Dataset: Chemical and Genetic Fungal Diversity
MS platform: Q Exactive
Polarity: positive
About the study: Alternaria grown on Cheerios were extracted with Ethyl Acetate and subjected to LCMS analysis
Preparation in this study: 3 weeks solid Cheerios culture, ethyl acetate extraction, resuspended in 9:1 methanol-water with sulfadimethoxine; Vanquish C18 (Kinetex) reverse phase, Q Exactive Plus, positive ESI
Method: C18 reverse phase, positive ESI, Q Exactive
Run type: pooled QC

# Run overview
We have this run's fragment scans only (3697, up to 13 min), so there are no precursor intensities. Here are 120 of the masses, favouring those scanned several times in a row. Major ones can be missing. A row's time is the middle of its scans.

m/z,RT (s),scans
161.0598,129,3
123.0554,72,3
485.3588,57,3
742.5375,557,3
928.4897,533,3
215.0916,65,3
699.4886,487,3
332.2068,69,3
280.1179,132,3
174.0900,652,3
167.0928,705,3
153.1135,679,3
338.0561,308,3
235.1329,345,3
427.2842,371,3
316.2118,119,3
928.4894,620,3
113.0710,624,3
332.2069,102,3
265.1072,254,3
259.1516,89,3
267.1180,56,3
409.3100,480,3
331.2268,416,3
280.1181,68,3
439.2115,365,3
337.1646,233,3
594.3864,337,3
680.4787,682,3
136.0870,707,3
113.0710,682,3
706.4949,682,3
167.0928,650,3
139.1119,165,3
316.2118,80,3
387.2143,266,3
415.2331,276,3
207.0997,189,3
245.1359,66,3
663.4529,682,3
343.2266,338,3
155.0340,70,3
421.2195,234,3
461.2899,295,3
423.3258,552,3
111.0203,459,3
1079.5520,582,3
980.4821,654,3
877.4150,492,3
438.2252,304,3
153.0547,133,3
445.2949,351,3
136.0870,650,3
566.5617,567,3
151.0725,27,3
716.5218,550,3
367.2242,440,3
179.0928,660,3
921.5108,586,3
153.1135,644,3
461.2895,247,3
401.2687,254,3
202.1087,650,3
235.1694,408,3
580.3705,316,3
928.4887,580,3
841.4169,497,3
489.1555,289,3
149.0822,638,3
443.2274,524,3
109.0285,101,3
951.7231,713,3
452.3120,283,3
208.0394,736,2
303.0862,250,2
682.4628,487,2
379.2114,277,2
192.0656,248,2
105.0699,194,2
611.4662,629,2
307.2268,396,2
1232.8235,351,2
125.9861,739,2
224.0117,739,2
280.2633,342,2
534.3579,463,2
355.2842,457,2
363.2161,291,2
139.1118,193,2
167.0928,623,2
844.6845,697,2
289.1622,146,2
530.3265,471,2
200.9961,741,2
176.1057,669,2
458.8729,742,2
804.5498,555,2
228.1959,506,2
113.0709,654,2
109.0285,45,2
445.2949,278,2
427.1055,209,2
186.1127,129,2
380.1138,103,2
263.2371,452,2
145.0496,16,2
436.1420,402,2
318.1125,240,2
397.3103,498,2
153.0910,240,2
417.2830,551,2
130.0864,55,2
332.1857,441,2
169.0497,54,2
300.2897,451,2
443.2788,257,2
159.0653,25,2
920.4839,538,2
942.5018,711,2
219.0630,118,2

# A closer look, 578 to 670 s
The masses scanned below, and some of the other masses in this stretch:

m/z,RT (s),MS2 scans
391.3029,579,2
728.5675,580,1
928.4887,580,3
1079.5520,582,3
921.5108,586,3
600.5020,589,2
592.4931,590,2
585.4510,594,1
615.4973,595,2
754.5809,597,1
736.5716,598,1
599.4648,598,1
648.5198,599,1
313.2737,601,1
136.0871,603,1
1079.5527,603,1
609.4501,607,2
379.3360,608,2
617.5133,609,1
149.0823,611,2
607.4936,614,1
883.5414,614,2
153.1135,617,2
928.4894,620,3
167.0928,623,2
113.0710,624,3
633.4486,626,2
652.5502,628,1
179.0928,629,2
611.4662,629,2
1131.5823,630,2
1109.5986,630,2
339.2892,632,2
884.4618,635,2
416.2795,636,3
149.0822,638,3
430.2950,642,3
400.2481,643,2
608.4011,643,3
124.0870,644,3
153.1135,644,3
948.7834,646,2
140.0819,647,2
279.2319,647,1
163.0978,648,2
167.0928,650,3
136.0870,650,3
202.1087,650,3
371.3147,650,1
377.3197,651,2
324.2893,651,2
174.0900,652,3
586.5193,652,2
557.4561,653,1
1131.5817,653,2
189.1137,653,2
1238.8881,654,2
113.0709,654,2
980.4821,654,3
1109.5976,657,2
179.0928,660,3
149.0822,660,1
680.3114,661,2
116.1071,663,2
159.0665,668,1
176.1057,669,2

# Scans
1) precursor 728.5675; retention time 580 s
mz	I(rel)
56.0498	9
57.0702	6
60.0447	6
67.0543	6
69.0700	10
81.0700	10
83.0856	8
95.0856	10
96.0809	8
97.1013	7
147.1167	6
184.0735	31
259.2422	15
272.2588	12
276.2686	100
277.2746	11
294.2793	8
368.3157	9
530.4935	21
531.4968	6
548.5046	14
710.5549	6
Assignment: Neutral losses: C6H12O6 to 548.5046. Small ions: 147.1167 C11H15+, 97.1013 C7H13+, 96.0809 C6H10N+, 95.0856 C7H11+, 83.0856 C6H11+, 81.0700 C6H9+, 69.0700 C5H9+, 67.0543 C5H7+, 60.0447 C2H6NO+, 57.0702 C4H9+, 56.0498 C3H6N+.

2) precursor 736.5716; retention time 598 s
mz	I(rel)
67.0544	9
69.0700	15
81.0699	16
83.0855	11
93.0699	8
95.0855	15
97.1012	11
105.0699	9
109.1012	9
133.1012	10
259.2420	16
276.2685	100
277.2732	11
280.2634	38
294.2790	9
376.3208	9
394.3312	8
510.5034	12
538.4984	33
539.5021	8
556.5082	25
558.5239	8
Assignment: Likely formula C43H77NO8 ([M+H]+, ion C43H78NO8+). Confidence 0.94.
Assigned peaks:
  67.0544 C5H7+
  69.0700 C5H9+
  81.0699 C6H9+
  83.0855 C6H11+
  93.0699 C7H9+
  95.0855 C7H11+
  97.1012 C7H13+
  105.0699 C8H9+
  109.1012 C8H13+
  133.1012 C10H13+
  259.2420 C19H31+
  276.2685 C19H34N+
  280.2634 C18H34NO+
  294.2790 C19H36NO+
  376.3208 C24H42NO2+
  394.3312 C24H44NO3+
  510.5034 C36H64N+
  538.4984 C37H64NO+ (loss of C6H14O7)
  556.5082 C37H66NO2+ (loss of C6H12O6)
  558.5239 C37H68NO2+ (loss of C6H10O6)

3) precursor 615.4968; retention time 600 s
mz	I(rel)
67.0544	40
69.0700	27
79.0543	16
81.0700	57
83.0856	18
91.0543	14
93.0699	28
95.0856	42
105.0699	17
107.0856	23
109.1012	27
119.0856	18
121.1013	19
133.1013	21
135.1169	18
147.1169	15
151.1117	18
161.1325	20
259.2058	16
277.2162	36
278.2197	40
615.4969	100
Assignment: Likely formula C39H66O5 ([M+H]+, ion C39H67O5+). Confidence 0.91. Likely class: Glycerolipids.
Assigned peaks:
  67.0544 C5H7+
  69.0700 C5H9+
  79.0543 C6H7+
  81.0700 C6H9+
  83.0856 C6H11+
  91.0543 C7H7+
  93.0699 C7H9+
  95.0856 C7H11+
  105.0699 C8H9+
  107.0856 C8H11+
  109.1012 C8H13+
  119.0856 C9H11+
  121.1013 C9H13+
  133.1013 C10H13+
  135.1169 C10H15+
  147.1169 C11H15+
  151.1117 C10H15O+
  161.1325 C12H17+
  259.2058 C18H27O+
  277.2162 C18H29O2+
  615.4969 precursor

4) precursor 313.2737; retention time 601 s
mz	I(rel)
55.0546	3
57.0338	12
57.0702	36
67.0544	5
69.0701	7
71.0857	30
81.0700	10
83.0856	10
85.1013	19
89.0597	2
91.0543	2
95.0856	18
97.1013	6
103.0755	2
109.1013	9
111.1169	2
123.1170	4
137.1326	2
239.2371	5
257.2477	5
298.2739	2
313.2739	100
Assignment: Composition C19H37O3+; not identified further. Confidence 1.00. Likely class: Glycerolipids.
Assigned peaks:
  55.0546 C4H7+
  57.0338 C3H5O+
  57.0702 C4H9+
  67.0544 C5H7+
  69.0701 C5H9+
  71.0857 C5H11+
  81.0700 C6H9+
  83.0856 C6H11+
  85.1013 C6H13+
  91.0543 C7H7+
  95.0856 C7H11+
  97.1013 C7H13+
  103.0755 C5H11O2+
  109.1013 C8H13+
  111.1169 C8H15+
  123.1170 C9H15+ (loss of C10H22O3)
  137.1326 C10H17+ (loss of C9H20O3)
  239.2371 C16H31O+ (loss of C3H6O2)
  257.2477 C16H33O2+ (loss of C3H4O)
  313.2739 precursor

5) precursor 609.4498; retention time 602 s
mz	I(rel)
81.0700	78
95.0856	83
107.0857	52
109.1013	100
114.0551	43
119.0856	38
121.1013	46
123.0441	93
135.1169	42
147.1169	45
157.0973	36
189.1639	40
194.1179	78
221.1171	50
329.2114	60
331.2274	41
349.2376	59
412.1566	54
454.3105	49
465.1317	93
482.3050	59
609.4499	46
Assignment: Composition C37H62NaO5+; not identified further. This ion alone may not settle the call. Confidence 0.91.
Assigned peaks:
  81.0700 C6H9+
  95.0856 C7H11+
  107.0857 C8H11+
  109.1013 C8H13+
  119.0856 C9H11+
  121.1013 C9H13+
  123.0441 C7H7O2+
  135.1169 C10H15+
  147.1169 C11H15+
  189.1639 C14H21+
  221.1171 C13H17O3+
  329.2114 C21H29O3+
  331.2274 C21H31O3+
  349.2376 C21H33O4+
  609.4499 precursor

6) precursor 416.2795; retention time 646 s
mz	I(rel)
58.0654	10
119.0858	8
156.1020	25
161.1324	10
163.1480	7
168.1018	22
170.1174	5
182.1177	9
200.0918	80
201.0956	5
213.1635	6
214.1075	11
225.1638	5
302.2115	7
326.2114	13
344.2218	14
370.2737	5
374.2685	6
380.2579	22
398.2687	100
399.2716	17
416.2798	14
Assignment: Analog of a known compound (CCC(C)c1c(O)c(C(=O)C2C3C(C)CC(C)CC3C=CC2C2(C)OC2C)c(O)n1C); mass difference -14.0157, -CH2. So [M+H]+ of C25H37NO4. Suggests one CH2 fewer (demethylated form or lower homolog). The scaffold is a hypothesis.
Assigned peaks:
  119.0858 C9H11+
  156.1020 C8H14NO2+
  161.1324 C12H17+
  163.1480 C12H19+
  168.1018 C9H14NO2+
  170.1174 C9H16NO2+
  182.1177 C10H16NO2+
  200.0918 C9H14NO4+
  213.1635 C16H21+
  214.1075 C10H16NO4+
  225.1638 C17H21+ (loss of C8H17NO4)
  302.2115 C19H28NO2+ (loss of C6H10O2)
  326.2114 C21H28NO2+ (loss of C4H10O2)
  344.2218 C21H30NO3+ (loss of C4H8O)
  370.2737 C24H36NO2+ (loss of CH2O2)
  374.2685 C23H36NO3+ (loss of C2H2O)
  380.2579 C25H34NO2+ (loss of 2 H2O)
  398.2687 C25H36NO3+ (loss of H2O)
  416.2798 precursor

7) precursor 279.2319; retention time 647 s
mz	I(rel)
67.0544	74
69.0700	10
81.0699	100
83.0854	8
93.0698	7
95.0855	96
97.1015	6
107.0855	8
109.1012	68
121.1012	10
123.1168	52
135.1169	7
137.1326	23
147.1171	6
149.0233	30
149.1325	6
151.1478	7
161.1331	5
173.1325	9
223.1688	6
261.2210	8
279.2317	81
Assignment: Composition C18H31O2+; not identified further. Confidence 1.00. Likely class: Fatty Acyls.
Assigned peaks:
  67.0544 C5H7+
  69.0700 C5H9+
  81.0699 C6H9+ (loss of C12H22O2)
  83.0854 C6H11+ (loss of C12H20O2)
  93.0698 C7H9+ (loss of C11H22O2)
  95.0855 C7H11+ (loss of C11H20O2)
  97.1015 C7H13+ (loss of C11H18O2)
  107.0855 C8H11+ (loss of C10H20O2)
  109.1012 C8H13+ (loss of C10H18O2)
  121.1012 C9H13+ (loss of C9H18O2)
  123.1168 C9H15+ (loss of C9H16O2)
  135.1169 C10H15+ (loss of C8H16O2)
  137.1326 C10H17+ (loss of C8H14O2)
  147.1171 C11H15+ (loss of C7H16O2)
  149.1325 C11H17+ (loss of C7H14O2)
  151.1478 C11H19+ (loss of C7H12O2)
  161.1331 C12H17+ (loss of C6H14O2)
  223.1688 C14H23O2+ (loss of C4H8)
  261.2210 C18H29O+ (loss of H2O)
  279.2317 precursor

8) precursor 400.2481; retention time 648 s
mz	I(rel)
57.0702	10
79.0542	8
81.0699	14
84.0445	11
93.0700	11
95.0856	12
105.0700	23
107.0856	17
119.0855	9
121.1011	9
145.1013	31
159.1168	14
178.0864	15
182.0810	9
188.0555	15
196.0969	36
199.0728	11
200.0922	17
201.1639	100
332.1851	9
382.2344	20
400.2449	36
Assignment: [M+H]+ of C24H33NO4. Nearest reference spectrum Altersetin, C1(=O)C(=C(O)C2(C)C(C=CC=CC)C=CC3CC(C)CCC32)C(O)=NC1C(C)O; the fit is partial, so an isomer is as likely. The isomer CC=CC=CC1C=CC2CC(C)CCC2C1(C)C(=O)c1c(O)[nH]c(C(C)O)c1O fits about as well. Class: Organoheterocyclic compounds / Pyrrolines.
Assigned peaks:
  79.0542 C6H7+
  81.0699 C6H9+
  84.0445 C4H6NO+
  93.0700 C7H9+
  95.0856 C7H11+
  105.0700 C8H9+
  107.0856 C8H11+
  119.0855 C9H11+
  121.1011 C9H13+
  145.1013 C11H13+
  159.1168 C12H15+
  178.0864 C10H12NO2+
  182.0810 C9H12NO3+
  196.0969 C10H14NO3+
  201.1639 C15H21+ (loss of C9H13NO4)
  332.1851 C19H26NO4+ (loss of C5H8)
  400.2449 precursor

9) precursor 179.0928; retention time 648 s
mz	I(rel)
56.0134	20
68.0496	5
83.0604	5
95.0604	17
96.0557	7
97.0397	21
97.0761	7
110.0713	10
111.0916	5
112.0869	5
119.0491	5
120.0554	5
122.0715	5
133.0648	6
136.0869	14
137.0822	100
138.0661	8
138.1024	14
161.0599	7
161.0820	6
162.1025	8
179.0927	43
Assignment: Composition C8H11N4O+; not identified further. Confidence 0.97.
Assigned peaks:
  56.0134 C2H2NO+ (loss of C6H9N3)
  68.0496 C4H6N+ (loss of C4H5N3O)
  83.0604 C4H7N2+ (loss of C4H4N2O)
  95.0604 C5H7N2+ (loss of C3H4N2O)
  96.0557 C4H6N3+ (loss of C4H5NO)
  97.0397 C4H5N2O+ (loss of C4H6N2)
  97.0761 C5H9N2+ (loss of C3H2N2O)
  110.0713 C5H8N3+ (loss of C3H3NO)
  111.0916 C6H11N2+ (loss of C2N2O)
  112.0869 C5H10N3+ (loss of C3HNO)
  120.0554 C6H6N3+ (loss of C2H5NO)
  122.0715 C6H8N3+ (loss of C2H3NO)
  136.0869 C7H10N3+ (loss of HNCO)
  137.0822 C6H9N4+ (loss of C2H2O)
  138.0661 C6H8N3O+ (loss of C2H3N)
  161.0820 C8H9N4+ (loss of H2O)
  179.0927 precursor

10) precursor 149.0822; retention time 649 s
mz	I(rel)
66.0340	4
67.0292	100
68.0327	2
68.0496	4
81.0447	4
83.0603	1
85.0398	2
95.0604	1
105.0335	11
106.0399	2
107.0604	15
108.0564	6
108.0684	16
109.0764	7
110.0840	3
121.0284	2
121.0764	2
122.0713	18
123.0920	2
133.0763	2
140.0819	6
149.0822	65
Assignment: Composition C7H9N4+; not identified further. Confidence 1.00.
Assigned peaks:
  67.0292 C3H3N2+ (loss of C4H6N2)
  68.0496 C4H6N+ (loss of C3H3N3)
  107.0604 C6H7N2+ (loss of CH2N2)
  108.0564 C5H6N3+ (loss of C2H3N)
  108.0684 C6H8N2+•
  109.0764 C6H9N2+ (loss of CN2)
  122.0713 C6H8N3+ (loss of HCN)
  149.0822 precursor

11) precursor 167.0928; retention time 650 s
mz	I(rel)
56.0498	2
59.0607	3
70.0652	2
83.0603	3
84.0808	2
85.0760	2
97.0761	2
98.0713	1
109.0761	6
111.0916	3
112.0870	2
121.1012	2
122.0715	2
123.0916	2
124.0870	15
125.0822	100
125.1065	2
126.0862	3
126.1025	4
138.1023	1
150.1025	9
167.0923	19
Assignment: Likely formula C7H10N4O ([M+H]+, ion C7H11N4O+). Confidence 0.95. Likely class: Organonitrogen compounds.
Structure candidates for C7H10N4O [M+H]+, most likely first:
  CC(=O)Nc1nc(C)nc(C)n1 (in silico), p=0.06
  CC(=O)Nc1nnc(C)c(C)n1 (in silico), p=0.05
  N-[6-(methylamino)pyrimidin-4-yl]acetamide, CNc1cc(NC(C)=O)ncn1, p=0.04
  none of these, p=0.85
Assigned peaks:
  109.0761 C6H9N2+ (loss of CH2N2O)
  124.0870 C6H10N3+ (loss of HNCO)
  125.0822 C5H9N4+ (loss of C2H2O)
  167.0923 precursor

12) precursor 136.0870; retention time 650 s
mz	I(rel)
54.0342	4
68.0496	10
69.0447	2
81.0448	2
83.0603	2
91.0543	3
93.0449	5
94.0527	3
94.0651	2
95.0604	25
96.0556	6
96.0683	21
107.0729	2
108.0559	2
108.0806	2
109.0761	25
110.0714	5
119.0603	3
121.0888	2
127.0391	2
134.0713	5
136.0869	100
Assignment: Composition C7H10N3+; not identified further. Confidence 1.00.
Assigned peaks:
  54.0342 C3H4N+ (loss of C4H6N2)
  68.0496 C4H6N+ (loss of C3H4N2)
  69.0447 C3H5N2+ (loss of C4H5N)
  81.0448 C4H5N2+ (loss of C3H5N)
  83.0603 C4H7N2+ (loss of C3H3N)
  93.0449 C5H5N2+ (loss of C2H5N)
  94.0527 C5H6N2+•
  94.0651 C6H8N+ (loss of CH2N2)
  95.0604 C5H7N2+ (loss of C2H3N)
  96.0556 C4H6N3+ (loss of C3H4)
  108.0559 C5H6N3+ (loss of C2H4)
  109.0761 C6H9N2+ (loss of HCN)
  110.0714 C5H8N3+ (loss of C2H2)
  119.0603 C7H7N2+ (loss of NH3)
  136.0869 precursor

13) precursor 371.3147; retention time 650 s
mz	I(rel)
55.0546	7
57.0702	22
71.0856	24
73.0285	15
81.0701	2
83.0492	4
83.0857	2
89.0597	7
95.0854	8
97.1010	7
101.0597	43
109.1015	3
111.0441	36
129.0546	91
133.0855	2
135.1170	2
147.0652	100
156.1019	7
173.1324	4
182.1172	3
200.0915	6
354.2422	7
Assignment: [M+H]+ of C22H42O4. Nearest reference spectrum Di(2-ethylhexyl) adipate, CCCCC(CC)COC(=O)CCCCC(=O)OCC(CC)CCCC; the fit is partial, so an isomer is as likely. Compound class: Fatty Acyls.
Assigned peaks:
  55.0546 C4H7+
  57.0702 C4H9+
  71.0856 C5H11+
  101.0597 C5H9O2+
  111.0441 C6H7O2+
  129.0546 C6H9O3+
  147.0652 C6H11O4+

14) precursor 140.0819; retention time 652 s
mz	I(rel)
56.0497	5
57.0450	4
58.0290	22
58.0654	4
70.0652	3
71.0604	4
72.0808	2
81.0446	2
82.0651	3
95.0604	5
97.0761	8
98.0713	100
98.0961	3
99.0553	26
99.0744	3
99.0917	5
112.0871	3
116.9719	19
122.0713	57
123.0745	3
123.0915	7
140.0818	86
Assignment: Composition C6H10N3O+; not identified further. Confidence 0.99.
Assigned peaks:
  56.0497 C3H6N+ (loss of C3H4N2O)
  57.0450 C2H5N2+ (loss of C4H5NO)
  58.0290 C2H4NO+ (loss of C4H6N2)
  95.0604 C5H7N2+ (loss of CH3NO)
  97.0761 C5H9N2+ (loss of HNCO)
  98.0713 C4H8N3+ (loss of C2H2O)
  99.0553 C4H7N2O+ (loss of C2H3N)
  122.0713 C6H8N3+ (loss of H2O)
  140.0818 precursor

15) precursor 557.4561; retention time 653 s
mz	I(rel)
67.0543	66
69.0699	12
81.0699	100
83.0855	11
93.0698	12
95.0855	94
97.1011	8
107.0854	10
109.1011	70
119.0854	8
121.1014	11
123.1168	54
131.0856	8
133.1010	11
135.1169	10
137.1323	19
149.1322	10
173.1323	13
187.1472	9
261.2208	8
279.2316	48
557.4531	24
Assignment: Composition C36H61O4+; not identified further. Confidence 1.00. Likely class: Fatty Acyls.
Assigned peaks:
  67.0543 C5H7+
  69.0699 C5H9+
  81.0699 C6H9+
  83.0855 C6H11+
  93.0698 C7H9+
  95.0855 C7H11+
  97.1011 C7H13+
  107.0854 C8H11+
  109.1011 C8H13+
  119.0854 C9H11+
  121.1014 C9H13+
  123.1168 C9H15+
  131.0856 C10H11+
  133.1010 C10H13+
  135.1169 C10H15+
  137.1323 C10H17+
  149.1322 C11H17+
  173.1323 C13H17+
  187.1472 C14H19+
  261.2208 C18H29O+
  279.2316 C18H31O2+
  557.4531 precursor

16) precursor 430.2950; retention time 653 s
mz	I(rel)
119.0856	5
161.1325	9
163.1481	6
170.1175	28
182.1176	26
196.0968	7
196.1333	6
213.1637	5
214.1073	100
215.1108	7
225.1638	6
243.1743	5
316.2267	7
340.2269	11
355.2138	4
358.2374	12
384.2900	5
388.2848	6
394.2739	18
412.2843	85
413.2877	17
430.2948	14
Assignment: Level 2: C26H39NO4 | [M+H]+ | CCC(C)c1c(O)c(C(=O)C2C3C(C)CC(C)CC3C=CC2C2(C)OC2C)c(O)n1C.
Assigned peaks:
  119.0856 C9H11+
  161.1325 C12H17+
  163.1481 C12H19+
  170.1175 C9H16NO2+ (*c1c(O)c(C(C)CC)n(C)c1O)
  182.1176 C10H16NO2+
  196.0968 C10H14NO3+ (*C(=O)c1c(O)c(C(C)CC)n(C)c1O)
  196.1333 C11H18NO2+
  213.1637 C16H21+
  214.1073 C10H16NO4+
  225.1638 C17H21+
  243.1743 C17H23O+ (loss of C9H17NO3)
  316.2267 C20H30NO2+ (loss of C6H10O2)
  340.2269 C22H30NO2+ (loss of C4H10O2)
  358.2374 C22H32NO3+ (*C1C=CC2CC(C)CC(C)C2C1C(=O)c1c(O)c(C(C)CC)n(C)c1O)
  384.2900 C25H38NO2+ (loss of CH2O2)
  388.2848 C24H38NO3+ (loss of C2H2O)
  394.2739 C26H36NO2+ (loss of 2 H2O)
  412.2843 C26H38NO3+ (loss of H2O)
  430.2948 precursor

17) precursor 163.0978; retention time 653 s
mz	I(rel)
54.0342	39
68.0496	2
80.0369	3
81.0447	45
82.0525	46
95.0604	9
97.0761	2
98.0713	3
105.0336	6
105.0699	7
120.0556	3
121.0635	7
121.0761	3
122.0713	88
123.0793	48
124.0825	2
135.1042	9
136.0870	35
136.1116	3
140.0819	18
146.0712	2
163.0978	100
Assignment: Composition C8H11N4+; not identified further. Confidence 1.00.
Assigned peaks:
  54.0342 C3H4N+ (loss of C5H7N3)
  81.0447 C4H5N2+ (loss of C4H6N2)
  95.0604 C5H7N2+ (loss of C3H4N2)
  122.0713 C6H8N3+ (loss of C2H3N)
  123.0793 C6H9N3+•
  136.0870 C7H10N3+ (loss of HCN)
  163.0978 precursor

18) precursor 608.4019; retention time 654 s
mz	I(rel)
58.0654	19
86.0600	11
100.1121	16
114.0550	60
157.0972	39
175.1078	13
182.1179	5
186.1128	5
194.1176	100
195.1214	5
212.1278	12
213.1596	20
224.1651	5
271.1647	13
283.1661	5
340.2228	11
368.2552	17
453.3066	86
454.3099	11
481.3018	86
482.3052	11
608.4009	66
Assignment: Likely formula C31H53N5O7 ([M+H]+, ion C31H54N5O7+). Confidence 1.00. Likely class: Peptidomimetics.
Structure candidates for C31H53N5O7 [M+H]+, most likely first:
  CCC(C)C1NC(=O)C2CCCN2C(=O)C(C(C)CC)OC(=O)CCNC(=O)C(C)N(C)C(=O)C(C(C)CC)N(C)C1=O, p=0.07
  CCC(C)C1N=C(O)C2CCCN2C(=O)C(CC(C)C)OC(=O)CCN=C(O)C(C)N(C)C(=O)C(C(C)CC)N(C)C1=O, p=0.06
  none of these, p=0.87
Assigned peaks:
  58.0654 C3H8N+
  86.0600 C4H8NO+
  100.1121 C6H14N+
  114.0550 C5H8NO2+
  157.0972 C7H13N2O2+
  175.1078 C7H15N2O3+
  182.1179 C10H16NO2+
  186.1128 C9H16NO3+
  194.1176 C11H16NO2+
  212.1278 C11H18NO3+
  213.1596 C11H21N2O2+
  224.1651 C13H22NO2+
  271.1647 C13H23N2O4+
  283.1661 C14H23N2O4+
  340.2228 C17H30N3O4+
  368.2552 C19H34N3O4+
  453.3066 C23H41N4O5+ (loss of C8H13NO2)
  481.3018 C24H41N4O6+ (loss of C7H13NO)
  608.4009 precursor

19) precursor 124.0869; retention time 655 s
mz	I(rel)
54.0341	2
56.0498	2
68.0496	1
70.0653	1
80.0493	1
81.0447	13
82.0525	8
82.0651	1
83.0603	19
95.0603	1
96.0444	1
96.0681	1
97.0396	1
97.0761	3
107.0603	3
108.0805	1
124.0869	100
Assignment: Composition C6H10N3+; not identified further. Confidence 1.00.
Assigned peaks:
  54.0341 C3H4N+ (loss of C3H6N2)
  56.0498 C3H6N+ (loss of C3H4N2)
  68.0496 C4H6N+ (loss of C2H4N2)
  80.0493 C5H6N+ (loss of CH4N2)
  81.0447 C4H5N2+ (loss of C2H5N)
  82.0651 C5H8N+ (loss of CH2N2)
  83.0603 C4H7N2+ (loss of C2H3N)
  95.0603 C5H7N2+ (loss of CH3N)
  97.0761 C5H9N2+ (loss of HCN)
  107.0603 C6H7N2+ (loss of NH3)
  124.0869 precursor

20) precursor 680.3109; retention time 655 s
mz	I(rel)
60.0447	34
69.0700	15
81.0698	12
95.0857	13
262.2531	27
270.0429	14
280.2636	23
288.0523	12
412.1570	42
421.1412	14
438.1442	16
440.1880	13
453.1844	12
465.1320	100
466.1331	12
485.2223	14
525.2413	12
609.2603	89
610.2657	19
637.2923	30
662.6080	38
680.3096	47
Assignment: Formula only (level 4): ion C36H39FN9O4+; adduct uncertain.
Assigned peaks:
  60.0447 C2H6NO+
  69.0700 C5H9+
  81.0698 C6H9+
  95.0857 C7H11+
  465.1320 C25H17N6O4+
  680.3096 precursor

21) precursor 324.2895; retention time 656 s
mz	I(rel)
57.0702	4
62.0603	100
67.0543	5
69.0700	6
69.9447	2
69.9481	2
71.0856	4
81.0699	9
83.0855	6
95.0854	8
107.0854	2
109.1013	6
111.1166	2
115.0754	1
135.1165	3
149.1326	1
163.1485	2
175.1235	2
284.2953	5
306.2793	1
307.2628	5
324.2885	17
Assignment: Composition C20H38NO2+; not identified further. Confidence 1.00. Likely class: Organonitrogen compounds.
Assigned peaks:
  62.0603 C2H8NO+
  67.0543 C5H7+
  69.0700 C5H9+
  71.0856 C5H11+
  81.0699 C6H9+
  83.0855 C6H11+
  95.0854 C7H11+
  109.1013 C8H13+
  307.2628 C20H35O2+ (loss of NH3)
  324.2885 precursor

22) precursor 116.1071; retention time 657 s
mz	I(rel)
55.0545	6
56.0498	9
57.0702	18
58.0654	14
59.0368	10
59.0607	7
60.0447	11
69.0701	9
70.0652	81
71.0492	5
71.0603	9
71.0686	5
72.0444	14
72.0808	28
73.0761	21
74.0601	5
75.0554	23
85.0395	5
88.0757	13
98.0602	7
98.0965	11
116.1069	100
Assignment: Composition C6H14NO+; not identified further. Confidence 1.00.
Assigned peaks:
  55.0545 C4H7+ (loss of C2H7NO)
  56.0498 C3H6N+ (loss of C3H8O)
  57.0702 C4H9+ (loss of C2H5NO)
  58.0654 C3H8N+ (loss of C3H6O)
  60.0447 C2H6NO+ (loss of C4H8)
  69.0701 C5H9+ (loss of CH5NO)
  70.0652 C4H8N+ (loss of C2H6O)
  71.0492 C4H7O+ (loss of C2H7N)
  72.0444 C3H6NO+ (loss of C3H8)
  72.0808 C4H10N+ (loss of C2H4O)
  74.0601 C3H8NO+ (loss of C3H6)
  88.0757 C4H10NO+ (loss of C2H4)
  98.0965 C6H12N+ (loss of H2O)
  116.1069 precursor

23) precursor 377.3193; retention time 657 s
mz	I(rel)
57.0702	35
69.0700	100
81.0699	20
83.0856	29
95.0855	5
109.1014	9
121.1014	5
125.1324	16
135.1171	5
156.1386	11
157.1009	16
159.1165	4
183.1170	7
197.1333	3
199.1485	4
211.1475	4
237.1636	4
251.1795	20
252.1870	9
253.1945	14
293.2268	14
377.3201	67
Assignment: Composition C28H41+; not identified further. Confidence 1.00. Likely class: Steroids and steroid derivatives.
Assigned peaks:
  57.0702 C4H9+
  69.0700 C5H9+
  81.0699 C6H9+
  83.0856 C6H11+
  95.0855 C7H11+
  109.1014 C8H13+
  121.1014 C9H13+
  125.1324 C9H17+
  135.1171 C10H15+
  157.1009 C12H13+
  159.1165 C12H15+
  183.1170 C14H15+ (loss of C14H26)
  251.1795 C19H23+ (loss of C9H18)
  253.1945 C19H25+ (loss of C9H16)
  293.2268 C22H29+ (loss of C6H12)
  377.3201 precursor

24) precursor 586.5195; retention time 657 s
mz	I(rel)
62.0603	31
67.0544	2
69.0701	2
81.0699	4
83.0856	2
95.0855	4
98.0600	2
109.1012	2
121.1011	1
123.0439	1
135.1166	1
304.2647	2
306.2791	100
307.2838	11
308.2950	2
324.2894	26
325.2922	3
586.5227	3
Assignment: Composition C38H68NO3+; not identified further. Confidence 0.92. Likely class: Fatty Acyls.
Assigned peaks:
  62.0603 C2H8NO+
  306.2791 C20H36NO+
  324.2894 C20H38NO2+
  586.5227 precursor

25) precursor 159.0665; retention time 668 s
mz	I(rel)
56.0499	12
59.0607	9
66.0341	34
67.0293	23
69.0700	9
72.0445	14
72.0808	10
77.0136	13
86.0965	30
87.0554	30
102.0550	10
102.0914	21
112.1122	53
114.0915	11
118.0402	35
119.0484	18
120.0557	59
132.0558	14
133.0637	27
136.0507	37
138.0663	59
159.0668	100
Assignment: Best ion formula, uncertain: C8H7N4+. This spectrum alone may not be enough to confirm it.

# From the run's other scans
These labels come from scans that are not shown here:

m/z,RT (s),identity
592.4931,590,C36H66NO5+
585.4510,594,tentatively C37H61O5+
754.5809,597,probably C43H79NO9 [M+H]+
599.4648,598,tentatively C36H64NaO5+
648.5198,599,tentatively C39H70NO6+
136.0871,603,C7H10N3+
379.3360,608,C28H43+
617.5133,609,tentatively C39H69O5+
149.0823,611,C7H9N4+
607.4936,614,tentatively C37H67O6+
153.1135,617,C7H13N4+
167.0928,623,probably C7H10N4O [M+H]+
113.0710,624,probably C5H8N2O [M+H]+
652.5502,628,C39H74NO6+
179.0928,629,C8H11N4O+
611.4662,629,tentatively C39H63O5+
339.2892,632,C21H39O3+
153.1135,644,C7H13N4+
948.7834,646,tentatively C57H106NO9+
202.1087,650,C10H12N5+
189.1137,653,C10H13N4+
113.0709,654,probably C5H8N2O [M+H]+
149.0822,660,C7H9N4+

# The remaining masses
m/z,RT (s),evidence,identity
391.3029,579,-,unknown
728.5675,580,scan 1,unknown
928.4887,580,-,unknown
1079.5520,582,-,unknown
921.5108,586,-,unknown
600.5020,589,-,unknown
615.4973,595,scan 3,probably C39H66O5 [M+H]+
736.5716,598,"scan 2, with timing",probably [M+H-H2O]+ of the molecule that gives 754.5809 (C43H79NO9)
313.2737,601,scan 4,C19H37O3+
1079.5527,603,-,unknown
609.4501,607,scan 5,probably C37H62NaO5+
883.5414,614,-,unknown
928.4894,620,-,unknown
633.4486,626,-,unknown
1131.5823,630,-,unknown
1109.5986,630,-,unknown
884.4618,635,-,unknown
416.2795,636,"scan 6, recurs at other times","probably C25H37NO4 [M+H]+ (perhaps background, or a peak's tail)"
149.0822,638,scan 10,C7H9N4+
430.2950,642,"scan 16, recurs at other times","putatively CCC(C)c1c(O)c(C(=O)C2C3C(C)CC(C)CC3C=CC2C2(C)OC2C)c(O)n1C, C26H39NO4 [M+H]+ (perhaps background, or a peak's tail)"
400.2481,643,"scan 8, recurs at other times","tentatively Altersetin or an isomer, C24H33NO4 [M+H]+ (perhaps background, or a peak's tail)"
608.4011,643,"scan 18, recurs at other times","probably C31H53N5O7 [M+H]+ (perhaps background, or a peak's tail)"
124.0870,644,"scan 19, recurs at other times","C6H10N3+ (perhaps background, or a peak's tail)"
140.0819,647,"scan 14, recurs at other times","C6H10N3O+ (perhaps background, or a peak's tail)"
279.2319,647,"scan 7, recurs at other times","C18H31O2+ (perhaps background, or a peak's tail)"
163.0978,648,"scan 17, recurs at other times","C8H11N4+ (perhaps background, or a peak's tail)"
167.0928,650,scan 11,probably C7H10N4O [M+H]+
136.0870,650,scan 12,C7H10N3+
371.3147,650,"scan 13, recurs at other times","tentatively Di(2-ethylhexyl) adipate or an isomer, C22H42O4 [M+H]+, usually a lab contaminant (perhaps background, or a peak's tail)"
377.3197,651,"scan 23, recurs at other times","C28H41+ (perhaps background, or a peak's tail)"
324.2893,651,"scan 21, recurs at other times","C20H38NO2+ (perhaps background, or a peak's tail)"
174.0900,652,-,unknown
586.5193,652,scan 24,C38H68NO3+
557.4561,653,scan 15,C36H61O4+
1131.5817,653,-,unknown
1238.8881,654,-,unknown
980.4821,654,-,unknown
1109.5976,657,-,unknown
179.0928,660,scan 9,C8H11N4O+
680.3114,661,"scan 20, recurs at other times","C36H39FN9O4+ (perhaps background, or a peak's tail)"
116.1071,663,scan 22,C6H14NO+
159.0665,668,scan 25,tentatively C8H7N4+
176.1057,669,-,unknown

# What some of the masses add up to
- At 597 s, 2 masses probably come from one molecule, C43H79NO9: 754.5809 [M+H]+ and 736.5716 [M+H-H2O]+.